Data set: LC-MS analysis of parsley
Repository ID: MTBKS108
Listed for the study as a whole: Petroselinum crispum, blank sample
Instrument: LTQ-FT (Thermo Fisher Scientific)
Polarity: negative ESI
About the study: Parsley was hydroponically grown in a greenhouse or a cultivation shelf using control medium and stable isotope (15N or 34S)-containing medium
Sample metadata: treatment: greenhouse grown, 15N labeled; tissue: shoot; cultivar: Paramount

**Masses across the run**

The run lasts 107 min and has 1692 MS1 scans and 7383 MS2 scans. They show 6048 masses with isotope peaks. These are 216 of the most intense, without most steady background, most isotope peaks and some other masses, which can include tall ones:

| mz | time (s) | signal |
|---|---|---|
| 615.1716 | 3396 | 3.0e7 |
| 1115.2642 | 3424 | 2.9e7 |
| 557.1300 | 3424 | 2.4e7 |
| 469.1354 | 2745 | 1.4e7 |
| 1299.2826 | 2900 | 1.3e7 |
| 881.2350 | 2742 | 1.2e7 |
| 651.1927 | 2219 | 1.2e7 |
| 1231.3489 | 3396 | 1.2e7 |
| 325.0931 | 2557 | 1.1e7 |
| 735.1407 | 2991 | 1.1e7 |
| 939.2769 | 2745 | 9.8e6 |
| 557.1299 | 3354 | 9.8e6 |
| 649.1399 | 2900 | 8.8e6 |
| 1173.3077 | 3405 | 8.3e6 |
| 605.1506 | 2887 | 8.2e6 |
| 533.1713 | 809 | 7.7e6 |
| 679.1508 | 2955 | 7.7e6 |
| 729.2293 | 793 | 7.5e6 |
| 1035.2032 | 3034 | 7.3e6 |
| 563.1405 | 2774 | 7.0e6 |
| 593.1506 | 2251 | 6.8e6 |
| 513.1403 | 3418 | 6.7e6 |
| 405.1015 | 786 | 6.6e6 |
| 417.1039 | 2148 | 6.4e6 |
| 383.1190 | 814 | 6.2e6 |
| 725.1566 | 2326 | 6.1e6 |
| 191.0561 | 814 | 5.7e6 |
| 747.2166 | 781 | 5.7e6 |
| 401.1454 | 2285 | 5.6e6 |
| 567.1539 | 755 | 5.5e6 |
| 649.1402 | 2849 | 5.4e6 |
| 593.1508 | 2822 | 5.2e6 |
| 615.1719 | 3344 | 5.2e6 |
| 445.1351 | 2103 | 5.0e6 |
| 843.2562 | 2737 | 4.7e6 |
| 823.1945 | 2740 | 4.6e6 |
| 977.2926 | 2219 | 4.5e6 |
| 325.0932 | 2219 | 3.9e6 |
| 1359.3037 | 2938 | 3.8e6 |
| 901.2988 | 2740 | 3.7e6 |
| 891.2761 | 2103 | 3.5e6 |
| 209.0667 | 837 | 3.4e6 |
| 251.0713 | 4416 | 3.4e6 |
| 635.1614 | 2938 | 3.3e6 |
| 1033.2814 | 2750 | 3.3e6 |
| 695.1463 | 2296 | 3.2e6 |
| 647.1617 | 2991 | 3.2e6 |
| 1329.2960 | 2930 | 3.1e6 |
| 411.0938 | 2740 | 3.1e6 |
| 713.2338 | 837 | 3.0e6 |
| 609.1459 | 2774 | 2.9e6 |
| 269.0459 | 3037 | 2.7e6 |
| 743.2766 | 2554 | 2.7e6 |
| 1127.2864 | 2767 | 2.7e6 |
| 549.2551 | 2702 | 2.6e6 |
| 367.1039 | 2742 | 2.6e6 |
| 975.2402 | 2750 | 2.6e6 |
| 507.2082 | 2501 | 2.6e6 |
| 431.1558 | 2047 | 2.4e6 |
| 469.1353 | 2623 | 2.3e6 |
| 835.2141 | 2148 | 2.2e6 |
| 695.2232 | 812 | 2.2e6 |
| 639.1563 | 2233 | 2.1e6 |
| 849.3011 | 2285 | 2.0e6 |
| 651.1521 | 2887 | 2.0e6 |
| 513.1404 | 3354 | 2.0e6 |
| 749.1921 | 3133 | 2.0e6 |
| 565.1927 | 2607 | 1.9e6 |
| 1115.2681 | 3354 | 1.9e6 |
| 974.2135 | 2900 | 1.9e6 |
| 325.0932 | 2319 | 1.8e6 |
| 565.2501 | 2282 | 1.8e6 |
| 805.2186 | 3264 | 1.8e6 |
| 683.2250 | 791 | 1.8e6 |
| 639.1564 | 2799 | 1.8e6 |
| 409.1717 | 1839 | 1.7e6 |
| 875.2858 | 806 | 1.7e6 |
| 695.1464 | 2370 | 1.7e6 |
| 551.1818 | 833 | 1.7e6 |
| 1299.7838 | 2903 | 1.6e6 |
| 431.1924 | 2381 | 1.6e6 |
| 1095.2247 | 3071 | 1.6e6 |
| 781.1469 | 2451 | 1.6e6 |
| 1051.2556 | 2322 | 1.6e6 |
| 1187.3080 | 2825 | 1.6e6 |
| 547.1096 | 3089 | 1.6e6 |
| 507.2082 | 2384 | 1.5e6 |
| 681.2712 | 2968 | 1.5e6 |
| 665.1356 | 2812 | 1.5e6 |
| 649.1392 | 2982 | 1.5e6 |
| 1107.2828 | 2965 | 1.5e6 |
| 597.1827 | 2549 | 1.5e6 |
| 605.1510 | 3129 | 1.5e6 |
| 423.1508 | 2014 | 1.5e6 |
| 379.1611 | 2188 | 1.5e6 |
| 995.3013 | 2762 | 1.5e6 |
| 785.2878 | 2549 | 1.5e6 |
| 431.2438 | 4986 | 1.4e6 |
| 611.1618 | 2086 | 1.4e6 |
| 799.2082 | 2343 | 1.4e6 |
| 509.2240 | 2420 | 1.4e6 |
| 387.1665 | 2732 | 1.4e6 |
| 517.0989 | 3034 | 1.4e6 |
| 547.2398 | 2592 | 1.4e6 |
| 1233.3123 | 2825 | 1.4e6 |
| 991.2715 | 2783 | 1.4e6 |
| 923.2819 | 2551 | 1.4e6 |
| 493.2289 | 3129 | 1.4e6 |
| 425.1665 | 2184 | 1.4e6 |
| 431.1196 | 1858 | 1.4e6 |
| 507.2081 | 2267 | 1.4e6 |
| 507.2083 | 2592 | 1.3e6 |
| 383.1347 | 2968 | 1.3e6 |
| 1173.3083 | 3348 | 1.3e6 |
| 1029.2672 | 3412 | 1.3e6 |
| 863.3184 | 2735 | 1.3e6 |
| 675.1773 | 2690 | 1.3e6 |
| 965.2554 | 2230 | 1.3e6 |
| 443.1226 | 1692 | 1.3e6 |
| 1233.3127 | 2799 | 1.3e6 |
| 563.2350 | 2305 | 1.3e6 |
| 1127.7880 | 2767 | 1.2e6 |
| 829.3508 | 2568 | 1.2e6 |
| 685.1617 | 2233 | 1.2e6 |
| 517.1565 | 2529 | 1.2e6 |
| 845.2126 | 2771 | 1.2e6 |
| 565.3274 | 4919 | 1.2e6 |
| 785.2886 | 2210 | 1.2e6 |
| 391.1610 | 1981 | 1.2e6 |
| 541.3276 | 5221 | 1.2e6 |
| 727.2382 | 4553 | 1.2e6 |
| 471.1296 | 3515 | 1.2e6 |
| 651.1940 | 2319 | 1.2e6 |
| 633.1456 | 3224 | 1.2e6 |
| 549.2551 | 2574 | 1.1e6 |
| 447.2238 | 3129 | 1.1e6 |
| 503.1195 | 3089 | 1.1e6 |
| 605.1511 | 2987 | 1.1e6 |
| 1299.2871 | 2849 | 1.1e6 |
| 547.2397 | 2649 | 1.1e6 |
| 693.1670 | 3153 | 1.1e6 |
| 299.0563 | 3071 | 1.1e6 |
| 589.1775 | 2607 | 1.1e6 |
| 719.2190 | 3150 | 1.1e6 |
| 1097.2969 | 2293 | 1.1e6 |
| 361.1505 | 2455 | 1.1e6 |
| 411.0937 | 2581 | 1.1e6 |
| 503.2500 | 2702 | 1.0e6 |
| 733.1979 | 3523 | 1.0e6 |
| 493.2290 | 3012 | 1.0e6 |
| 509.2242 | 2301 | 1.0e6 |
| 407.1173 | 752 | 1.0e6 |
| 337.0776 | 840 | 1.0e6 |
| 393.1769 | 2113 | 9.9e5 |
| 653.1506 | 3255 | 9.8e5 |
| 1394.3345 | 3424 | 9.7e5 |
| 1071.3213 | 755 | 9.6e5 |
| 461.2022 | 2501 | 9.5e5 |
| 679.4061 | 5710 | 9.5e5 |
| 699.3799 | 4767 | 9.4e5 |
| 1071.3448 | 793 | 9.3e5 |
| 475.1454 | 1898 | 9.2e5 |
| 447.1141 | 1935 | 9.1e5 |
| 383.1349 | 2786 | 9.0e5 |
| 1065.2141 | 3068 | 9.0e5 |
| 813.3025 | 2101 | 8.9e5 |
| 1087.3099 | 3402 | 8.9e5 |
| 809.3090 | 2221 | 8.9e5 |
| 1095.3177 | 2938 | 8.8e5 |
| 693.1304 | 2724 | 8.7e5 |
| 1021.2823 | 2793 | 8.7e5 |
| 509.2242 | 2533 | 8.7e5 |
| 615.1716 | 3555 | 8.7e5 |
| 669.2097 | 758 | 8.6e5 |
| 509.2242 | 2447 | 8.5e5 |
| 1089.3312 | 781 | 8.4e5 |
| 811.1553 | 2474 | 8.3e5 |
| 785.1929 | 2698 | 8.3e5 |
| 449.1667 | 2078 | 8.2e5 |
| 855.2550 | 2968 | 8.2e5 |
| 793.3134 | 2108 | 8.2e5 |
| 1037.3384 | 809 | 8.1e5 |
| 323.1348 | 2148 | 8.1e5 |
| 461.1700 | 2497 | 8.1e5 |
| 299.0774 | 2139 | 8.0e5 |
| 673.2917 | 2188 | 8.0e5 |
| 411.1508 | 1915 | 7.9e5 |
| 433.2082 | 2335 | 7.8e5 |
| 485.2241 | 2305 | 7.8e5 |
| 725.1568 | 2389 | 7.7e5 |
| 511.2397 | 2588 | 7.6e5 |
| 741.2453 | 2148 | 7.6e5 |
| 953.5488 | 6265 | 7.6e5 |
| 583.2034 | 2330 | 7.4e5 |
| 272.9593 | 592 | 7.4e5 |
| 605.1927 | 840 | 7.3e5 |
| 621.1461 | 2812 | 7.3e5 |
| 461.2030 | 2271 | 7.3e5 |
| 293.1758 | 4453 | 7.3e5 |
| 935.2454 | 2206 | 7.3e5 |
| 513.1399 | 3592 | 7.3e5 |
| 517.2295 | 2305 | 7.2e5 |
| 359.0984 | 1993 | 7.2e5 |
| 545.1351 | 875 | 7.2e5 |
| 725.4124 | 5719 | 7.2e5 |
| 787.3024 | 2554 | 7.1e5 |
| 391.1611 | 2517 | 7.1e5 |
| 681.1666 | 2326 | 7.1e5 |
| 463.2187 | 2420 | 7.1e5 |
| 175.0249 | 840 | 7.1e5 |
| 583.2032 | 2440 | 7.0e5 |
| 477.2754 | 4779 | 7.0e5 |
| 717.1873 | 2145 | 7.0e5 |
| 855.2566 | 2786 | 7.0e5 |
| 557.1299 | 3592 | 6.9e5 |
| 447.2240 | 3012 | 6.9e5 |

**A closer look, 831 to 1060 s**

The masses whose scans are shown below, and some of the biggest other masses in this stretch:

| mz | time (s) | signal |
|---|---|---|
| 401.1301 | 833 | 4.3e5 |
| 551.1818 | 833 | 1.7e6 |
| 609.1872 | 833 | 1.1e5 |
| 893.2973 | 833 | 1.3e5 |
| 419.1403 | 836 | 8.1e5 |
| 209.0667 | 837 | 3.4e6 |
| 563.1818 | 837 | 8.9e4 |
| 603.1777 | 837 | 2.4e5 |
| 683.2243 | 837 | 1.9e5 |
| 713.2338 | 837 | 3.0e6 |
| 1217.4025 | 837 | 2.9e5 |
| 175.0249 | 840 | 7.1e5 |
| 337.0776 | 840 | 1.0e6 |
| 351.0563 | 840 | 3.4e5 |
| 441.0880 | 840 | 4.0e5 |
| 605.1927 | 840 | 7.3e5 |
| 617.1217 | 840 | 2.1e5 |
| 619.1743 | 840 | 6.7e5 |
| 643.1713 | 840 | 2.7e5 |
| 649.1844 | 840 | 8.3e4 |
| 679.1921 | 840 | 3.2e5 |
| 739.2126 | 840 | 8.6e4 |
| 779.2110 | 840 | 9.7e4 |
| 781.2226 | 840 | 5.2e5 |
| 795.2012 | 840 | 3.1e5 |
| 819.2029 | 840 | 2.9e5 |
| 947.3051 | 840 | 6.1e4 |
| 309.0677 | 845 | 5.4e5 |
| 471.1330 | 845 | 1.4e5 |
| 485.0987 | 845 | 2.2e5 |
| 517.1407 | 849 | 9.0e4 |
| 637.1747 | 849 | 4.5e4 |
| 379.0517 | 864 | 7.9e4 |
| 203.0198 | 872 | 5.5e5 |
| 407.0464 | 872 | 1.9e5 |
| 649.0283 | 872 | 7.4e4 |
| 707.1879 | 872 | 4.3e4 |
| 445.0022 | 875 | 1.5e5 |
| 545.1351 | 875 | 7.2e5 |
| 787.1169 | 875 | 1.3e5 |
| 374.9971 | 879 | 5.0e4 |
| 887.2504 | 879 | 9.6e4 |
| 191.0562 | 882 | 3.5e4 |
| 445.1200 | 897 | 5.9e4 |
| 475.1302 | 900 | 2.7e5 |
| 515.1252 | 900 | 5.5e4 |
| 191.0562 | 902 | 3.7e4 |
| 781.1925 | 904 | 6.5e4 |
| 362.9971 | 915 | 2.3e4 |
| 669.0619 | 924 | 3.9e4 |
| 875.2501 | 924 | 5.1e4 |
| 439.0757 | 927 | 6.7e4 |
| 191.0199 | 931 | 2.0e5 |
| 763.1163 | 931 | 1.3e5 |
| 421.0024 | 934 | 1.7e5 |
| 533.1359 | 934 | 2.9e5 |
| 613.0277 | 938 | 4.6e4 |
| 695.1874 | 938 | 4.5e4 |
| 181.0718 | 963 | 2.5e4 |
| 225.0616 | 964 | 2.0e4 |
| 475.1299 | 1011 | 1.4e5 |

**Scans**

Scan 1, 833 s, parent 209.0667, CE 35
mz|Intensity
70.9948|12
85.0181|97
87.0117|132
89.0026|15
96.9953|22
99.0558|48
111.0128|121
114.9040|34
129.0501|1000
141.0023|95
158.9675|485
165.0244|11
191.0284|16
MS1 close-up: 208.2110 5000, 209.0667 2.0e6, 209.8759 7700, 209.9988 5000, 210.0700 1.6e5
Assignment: Best ion formula, uncertain: C7H13O7-. A better scan would help confirm this. Some main peaks are unassigned, so the spectrum may be mixed.

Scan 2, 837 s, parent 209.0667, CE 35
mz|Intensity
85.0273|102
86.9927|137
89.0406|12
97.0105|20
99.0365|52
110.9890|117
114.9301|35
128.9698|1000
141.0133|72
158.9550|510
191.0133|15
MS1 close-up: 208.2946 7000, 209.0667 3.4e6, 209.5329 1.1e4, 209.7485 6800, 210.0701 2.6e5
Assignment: Best ion formula, uncertain: C7H13O7-. Some main peaks are unassigned, so the spectrum may be mixed.

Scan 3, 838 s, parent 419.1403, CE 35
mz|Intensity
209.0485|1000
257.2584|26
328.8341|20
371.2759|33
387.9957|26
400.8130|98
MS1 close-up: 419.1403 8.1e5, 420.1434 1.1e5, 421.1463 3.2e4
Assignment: Best ion formula, uncertain: C27H19N2O3-.
Annotated peaks: 209.0485 C13H7NO2-•

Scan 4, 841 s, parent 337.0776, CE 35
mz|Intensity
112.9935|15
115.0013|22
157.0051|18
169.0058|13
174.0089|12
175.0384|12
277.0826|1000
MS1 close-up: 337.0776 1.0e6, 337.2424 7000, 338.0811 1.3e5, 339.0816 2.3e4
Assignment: Best ion formula, uncertain: C12H17O11-. A better scan would help confirm this. Some main peaks are unassigned, so the spectrum may be mixed.

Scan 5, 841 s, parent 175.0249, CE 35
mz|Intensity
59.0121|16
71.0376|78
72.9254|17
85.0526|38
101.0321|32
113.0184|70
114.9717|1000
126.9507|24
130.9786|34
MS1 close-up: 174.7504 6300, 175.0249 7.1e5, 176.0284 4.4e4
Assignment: Best ion formula, uncertain: C6H7O6-. A better scan would help confirm this. Some main peaks are unassigned, so the spectrum may be mixed.

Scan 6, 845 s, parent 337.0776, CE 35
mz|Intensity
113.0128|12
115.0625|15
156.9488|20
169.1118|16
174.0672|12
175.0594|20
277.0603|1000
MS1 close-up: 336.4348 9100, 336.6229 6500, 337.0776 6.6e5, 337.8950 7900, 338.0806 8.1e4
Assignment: Best ion formula, uncertain: C12H17O11-. Some main peaks are unassigned, so the spectrum may be mixed.

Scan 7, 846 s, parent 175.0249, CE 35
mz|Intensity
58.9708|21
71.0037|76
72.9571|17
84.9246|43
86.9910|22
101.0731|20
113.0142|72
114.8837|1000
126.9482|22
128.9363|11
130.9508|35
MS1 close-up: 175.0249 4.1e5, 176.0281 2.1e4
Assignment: Best ion formula, uncertain: C6H7O6-. A better scan would help confirm this. Some main peaks are unassigned, so the spectrum may be mixed.

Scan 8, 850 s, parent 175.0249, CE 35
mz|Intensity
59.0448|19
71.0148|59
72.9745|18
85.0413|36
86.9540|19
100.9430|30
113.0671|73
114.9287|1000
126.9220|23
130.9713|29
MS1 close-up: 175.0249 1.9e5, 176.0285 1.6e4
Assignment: Best ion formula, uncertain: C6H7O6-. A better scan would help confirm this. Some main peaks are unassigned, so the spectrum may be mixed.

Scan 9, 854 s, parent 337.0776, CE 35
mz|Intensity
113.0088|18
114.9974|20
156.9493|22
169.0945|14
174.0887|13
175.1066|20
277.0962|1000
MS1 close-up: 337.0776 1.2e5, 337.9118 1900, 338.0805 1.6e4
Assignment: Best ion formula, uncertain: C12H17O11-. A better scan would help confirm this. Some main peaks are unassigned, so the spectrum may be mixed.

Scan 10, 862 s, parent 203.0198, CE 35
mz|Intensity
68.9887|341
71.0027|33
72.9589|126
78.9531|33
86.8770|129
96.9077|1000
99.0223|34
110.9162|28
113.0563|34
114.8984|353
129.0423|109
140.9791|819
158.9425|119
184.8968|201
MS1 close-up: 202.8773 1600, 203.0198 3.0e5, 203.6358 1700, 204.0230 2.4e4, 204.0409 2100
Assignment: Reads as inorganic or metal-containing ion.

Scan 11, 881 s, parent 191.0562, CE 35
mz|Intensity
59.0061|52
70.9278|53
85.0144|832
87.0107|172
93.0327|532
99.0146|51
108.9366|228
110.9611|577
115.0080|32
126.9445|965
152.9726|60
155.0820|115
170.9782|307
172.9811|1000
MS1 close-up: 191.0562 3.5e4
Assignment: Best ion formula, uncertain: C7H11O6-. Some main peaks are unassigned, so the spectrum may be mixed.

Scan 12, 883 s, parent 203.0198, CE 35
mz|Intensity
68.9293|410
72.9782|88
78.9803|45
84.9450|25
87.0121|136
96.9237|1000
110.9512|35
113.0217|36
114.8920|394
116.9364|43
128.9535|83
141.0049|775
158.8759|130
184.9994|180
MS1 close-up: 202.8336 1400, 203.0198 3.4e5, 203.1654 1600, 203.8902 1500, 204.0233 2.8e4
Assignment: Reads as inorganic or metal-containing ion.

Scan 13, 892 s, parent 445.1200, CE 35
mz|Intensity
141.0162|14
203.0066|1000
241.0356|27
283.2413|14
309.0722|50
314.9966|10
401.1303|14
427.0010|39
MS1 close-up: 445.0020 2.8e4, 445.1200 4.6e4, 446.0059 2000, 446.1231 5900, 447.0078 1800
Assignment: Formula candidates: C23H20F3N2O2S-, score 0.56. The first would be C23H21F3N2O2S as [M-H]-. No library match.

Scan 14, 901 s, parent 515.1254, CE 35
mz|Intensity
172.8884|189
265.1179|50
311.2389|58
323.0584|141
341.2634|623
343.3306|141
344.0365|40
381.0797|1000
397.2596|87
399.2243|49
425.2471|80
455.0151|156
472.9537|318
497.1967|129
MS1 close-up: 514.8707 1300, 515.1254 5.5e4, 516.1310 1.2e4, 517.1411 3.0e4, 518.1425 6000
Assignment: Best ion formula, uncertain: C18H27O17-. Another ion of the same compound would help confirm this. Some main peaks are unassigned, so the spectrum may be mixed.

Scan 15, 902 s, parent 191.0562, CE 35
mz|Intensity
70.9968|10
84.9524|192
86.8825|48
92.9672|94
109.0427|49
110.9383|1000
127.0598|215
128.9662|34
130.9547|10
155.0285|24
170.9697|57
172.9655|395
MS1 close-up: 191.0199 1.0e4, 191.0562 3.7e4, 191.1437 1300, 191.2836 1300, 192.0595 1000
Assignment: Best ion formula, uncertain: C7H11O6-. A better scan would help confirm this. Some main peaks are unassigned, so the spectrum may be mixed.

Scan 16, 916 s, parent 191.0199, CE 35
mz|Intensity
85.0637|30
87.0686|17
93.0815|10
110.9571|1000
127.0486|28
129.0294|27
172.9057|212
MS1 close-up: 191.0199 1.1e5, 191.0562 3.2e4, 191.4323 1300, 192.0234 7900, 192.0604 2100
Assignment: Best ion formula, uncertain: C6H7O7-. A better scan would help confirm this. Some main peaks are unassigned, so the spectrum may be mixed.

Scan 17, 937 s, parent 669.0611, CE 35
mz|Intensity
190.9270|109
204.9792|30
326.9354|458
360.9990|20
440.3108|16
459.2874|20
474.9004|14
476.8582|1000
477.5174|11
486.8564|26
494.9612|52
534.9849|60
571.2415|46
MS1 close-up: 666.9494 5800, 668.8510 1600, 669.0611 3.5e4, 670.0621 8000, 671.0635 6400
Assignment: Reads as inorganic or metal-containing ion.

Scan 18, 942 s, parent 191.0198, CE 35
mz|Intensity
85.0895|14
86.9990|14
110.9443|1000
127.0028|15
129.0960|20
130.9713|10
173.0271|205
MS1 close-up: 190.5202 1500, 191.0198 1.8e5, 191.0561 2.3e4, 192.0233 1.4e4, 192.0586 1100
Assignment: Best ion formula, uncertain: C6H7O7-. A better scan would help confirm this. Some main peaks are unassigned, so the spectrum may be mixed.

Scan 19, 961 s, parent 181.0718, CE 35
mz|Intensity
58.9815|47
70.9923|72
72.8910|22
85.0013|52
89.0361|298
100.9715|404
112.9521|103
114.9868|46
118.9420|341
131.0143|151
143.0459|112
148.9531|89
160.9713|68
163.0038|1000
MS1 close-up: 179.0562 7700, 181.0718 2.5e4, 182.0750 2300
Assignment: Best ion formula, uncertain: C6H13O6-. A better scan would help confirm this. Some main peaks are unassigned, so the spectrum may be mixed.

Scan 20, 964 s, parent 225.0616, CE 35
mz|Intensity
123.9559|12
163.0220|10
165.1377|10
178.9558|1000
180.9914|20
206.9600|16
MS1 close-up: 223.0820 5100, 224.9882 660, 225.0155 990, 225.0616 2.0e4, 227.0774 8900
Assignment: Best ion formula, uncertain: C7H13O8-. A better scan would help confirm this. Some main peaks are unassigned, so the spectrum may be mixed.

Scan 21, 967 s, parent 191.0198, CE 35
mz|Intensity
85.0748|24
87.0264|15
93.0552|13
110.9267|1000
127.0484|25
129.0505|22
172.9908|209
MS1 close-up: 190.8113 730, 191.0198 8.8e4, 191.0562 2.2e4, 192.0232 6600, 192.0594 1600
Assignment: Best ion formula, uncertain: C6H7O7-. A better scan would help confirm this. Some main peaks are unassigned, so the spectrum may be mixed.

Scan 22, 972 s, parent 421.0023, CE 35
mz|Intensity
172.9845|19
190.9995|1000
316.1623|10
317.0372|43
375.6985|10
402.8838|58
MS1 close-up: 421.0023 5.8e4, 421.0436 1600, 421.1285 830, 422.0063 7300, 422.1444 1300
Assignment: Formula candidates: C13H15N2O8P2S-, score 0.08. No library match.

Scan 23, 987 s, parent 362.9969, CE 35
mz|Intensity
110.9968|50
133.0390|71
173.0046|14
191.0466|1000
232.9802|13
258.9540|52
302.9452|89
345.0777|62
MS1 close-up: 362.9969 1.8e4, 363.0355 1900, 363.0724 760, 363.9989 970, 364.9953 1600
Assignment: Reads as inorganic or metal-containing ion. A better scan would help confirm this.

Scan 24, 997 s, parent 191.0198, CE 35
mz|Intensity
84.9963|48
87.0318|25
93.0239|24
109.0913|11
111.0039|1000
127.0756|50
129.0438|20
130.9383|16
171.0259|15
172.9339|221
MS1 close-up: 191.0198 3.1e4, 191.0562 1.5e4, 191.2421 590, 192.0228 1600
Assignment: Best ion formula, uncertain: C6H7O7-. A better scan would help confirm this. Some main peaks are unassigned, so the spectrum may be mixed.

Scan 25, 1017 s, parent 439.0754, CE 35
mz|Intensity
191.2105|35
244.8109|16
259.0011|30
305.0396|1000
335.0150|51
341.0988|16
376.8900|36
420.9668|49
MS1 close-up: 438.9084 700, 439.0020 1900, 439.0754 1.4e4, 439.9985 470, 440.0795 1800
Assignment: Formula candidates: C14H20N2O12P-, score 0.68. The first would be C14H21N2O12P as [M-H]-. Under C14H20N2O12P-: peaks explained: 335.0150 C13H7N2O9-, 305.0396 C6H14N2O10P-. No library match.

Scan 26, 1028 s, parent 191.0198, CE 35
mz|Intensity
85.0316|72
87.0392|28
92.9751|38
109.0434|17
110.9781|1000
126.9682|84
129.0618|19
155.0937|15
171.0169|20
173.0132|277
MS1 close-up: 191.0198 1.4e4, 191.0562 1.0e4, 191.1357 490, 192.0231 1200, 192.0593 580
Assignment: Best ion formula, uncertain: C6H7O7-. A better scan would help confirm this. Some main peaks are unassigned, so the spectrum may be mixed.

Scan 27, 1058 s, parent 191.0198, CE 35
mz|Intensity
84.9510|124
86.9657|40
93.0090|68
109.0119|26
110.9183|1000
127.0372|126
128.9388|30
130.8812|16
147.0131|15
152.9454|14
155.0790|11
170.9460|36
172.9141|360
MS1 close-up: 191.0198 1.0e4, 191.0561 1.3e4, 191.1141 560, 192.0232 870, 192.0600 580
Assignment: Reads as inorganic or metal-containing ion. The spectrum may be mixed.

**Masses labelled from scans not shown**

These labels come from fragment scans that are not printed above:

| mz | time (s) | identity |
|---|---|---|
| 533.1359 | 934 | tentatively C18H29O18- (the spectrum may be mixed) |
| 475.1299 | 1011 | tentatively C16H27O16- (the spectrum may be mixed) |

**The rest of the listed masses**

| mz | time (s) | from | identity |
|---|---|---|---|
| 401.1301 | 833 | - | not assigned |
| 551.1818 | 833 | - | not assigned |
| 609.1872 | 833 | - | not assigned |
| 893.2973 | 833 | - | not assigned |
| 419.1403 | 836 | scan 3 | tentatively C27H19N2O3- |
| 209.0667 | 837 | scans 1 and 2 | tentatively C7H13O7- (the spectrum may be mixed) |
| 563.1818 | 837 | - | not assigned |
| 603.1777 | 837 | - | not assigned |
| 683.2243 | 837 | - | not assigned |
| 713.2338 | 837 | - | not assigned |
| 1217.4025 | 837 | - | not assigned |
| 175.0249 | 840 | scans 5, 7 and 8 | tentatively C6H7O6- (the spectrum may be mixed) |
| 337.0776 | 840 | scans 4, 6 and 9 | tentatively C12H17O11- (the spectrum may be mixed) |
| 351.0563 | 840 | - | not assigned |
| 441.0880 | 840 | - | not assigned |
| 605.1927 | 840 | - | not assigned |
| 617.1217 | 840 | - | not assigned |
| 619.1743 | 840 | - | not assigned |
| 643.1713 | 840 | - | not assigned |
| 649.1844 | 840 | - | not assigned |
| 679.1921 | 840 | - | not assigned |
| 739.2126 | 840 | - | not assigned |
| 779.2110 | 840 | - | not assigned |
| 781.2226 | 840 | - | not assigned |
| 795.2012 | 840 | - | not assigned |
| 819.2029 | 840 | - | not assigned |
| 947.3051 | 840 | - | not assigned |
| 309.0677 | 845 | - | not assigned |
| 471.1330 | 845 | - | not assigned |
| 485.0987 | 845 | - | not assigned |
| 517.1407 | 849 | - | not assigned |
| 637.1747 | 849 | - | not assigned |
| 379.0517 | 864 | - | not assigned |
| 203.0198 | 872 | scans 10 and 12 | probably an inorganic or metal-containing ion |
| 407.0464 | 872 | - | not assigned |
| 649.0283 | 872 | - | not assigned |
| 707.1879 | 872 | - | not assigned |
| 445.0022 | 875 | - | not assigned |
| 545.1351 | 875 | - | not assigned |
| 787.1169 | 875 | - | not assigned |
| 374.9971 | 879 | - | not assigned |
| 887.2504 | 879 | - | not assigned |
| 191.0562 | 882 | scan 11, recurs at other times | tentatively C7H11O6- (the spectrum may be mixed) (perhaps background, or a peak's tail) |
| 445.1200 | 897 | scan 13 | not assigned |
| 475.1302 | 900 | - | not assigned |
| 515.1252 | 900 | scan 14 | tentatively C18H27O17- (the spectrum may be mixed) |
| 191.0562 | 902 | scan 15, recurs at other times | tentatively C7H11O6- (the spectrum may be mixed) (perhaps background, or a peak's tail) |
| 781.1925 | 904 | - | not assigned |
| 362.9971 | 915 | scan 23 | probably an inorganic or metal-containing ion |
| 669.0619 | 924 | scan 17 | probably an inorganic or metal-containing ion |
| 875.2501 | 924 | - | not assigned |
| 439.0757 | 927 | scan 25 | not assigned |
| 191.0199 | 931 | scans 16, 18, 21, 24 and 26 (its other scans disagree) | tentatively C6H7O7- (the spectrum may be mixed) |
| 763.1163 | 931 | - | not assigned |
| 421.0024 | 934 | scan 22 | not assigned |
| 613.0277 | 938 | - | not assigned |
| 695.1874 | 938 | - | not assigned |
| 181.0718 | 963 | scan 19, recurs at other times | tentatively C6H13O6- (the spectrum may be mixed) (perhaps background, or a peak's tail) |
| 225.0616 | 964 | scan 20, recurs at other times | tentatively C7H13O8- (the spectrum may be mixed) (perhaps background, or a peak's tail) |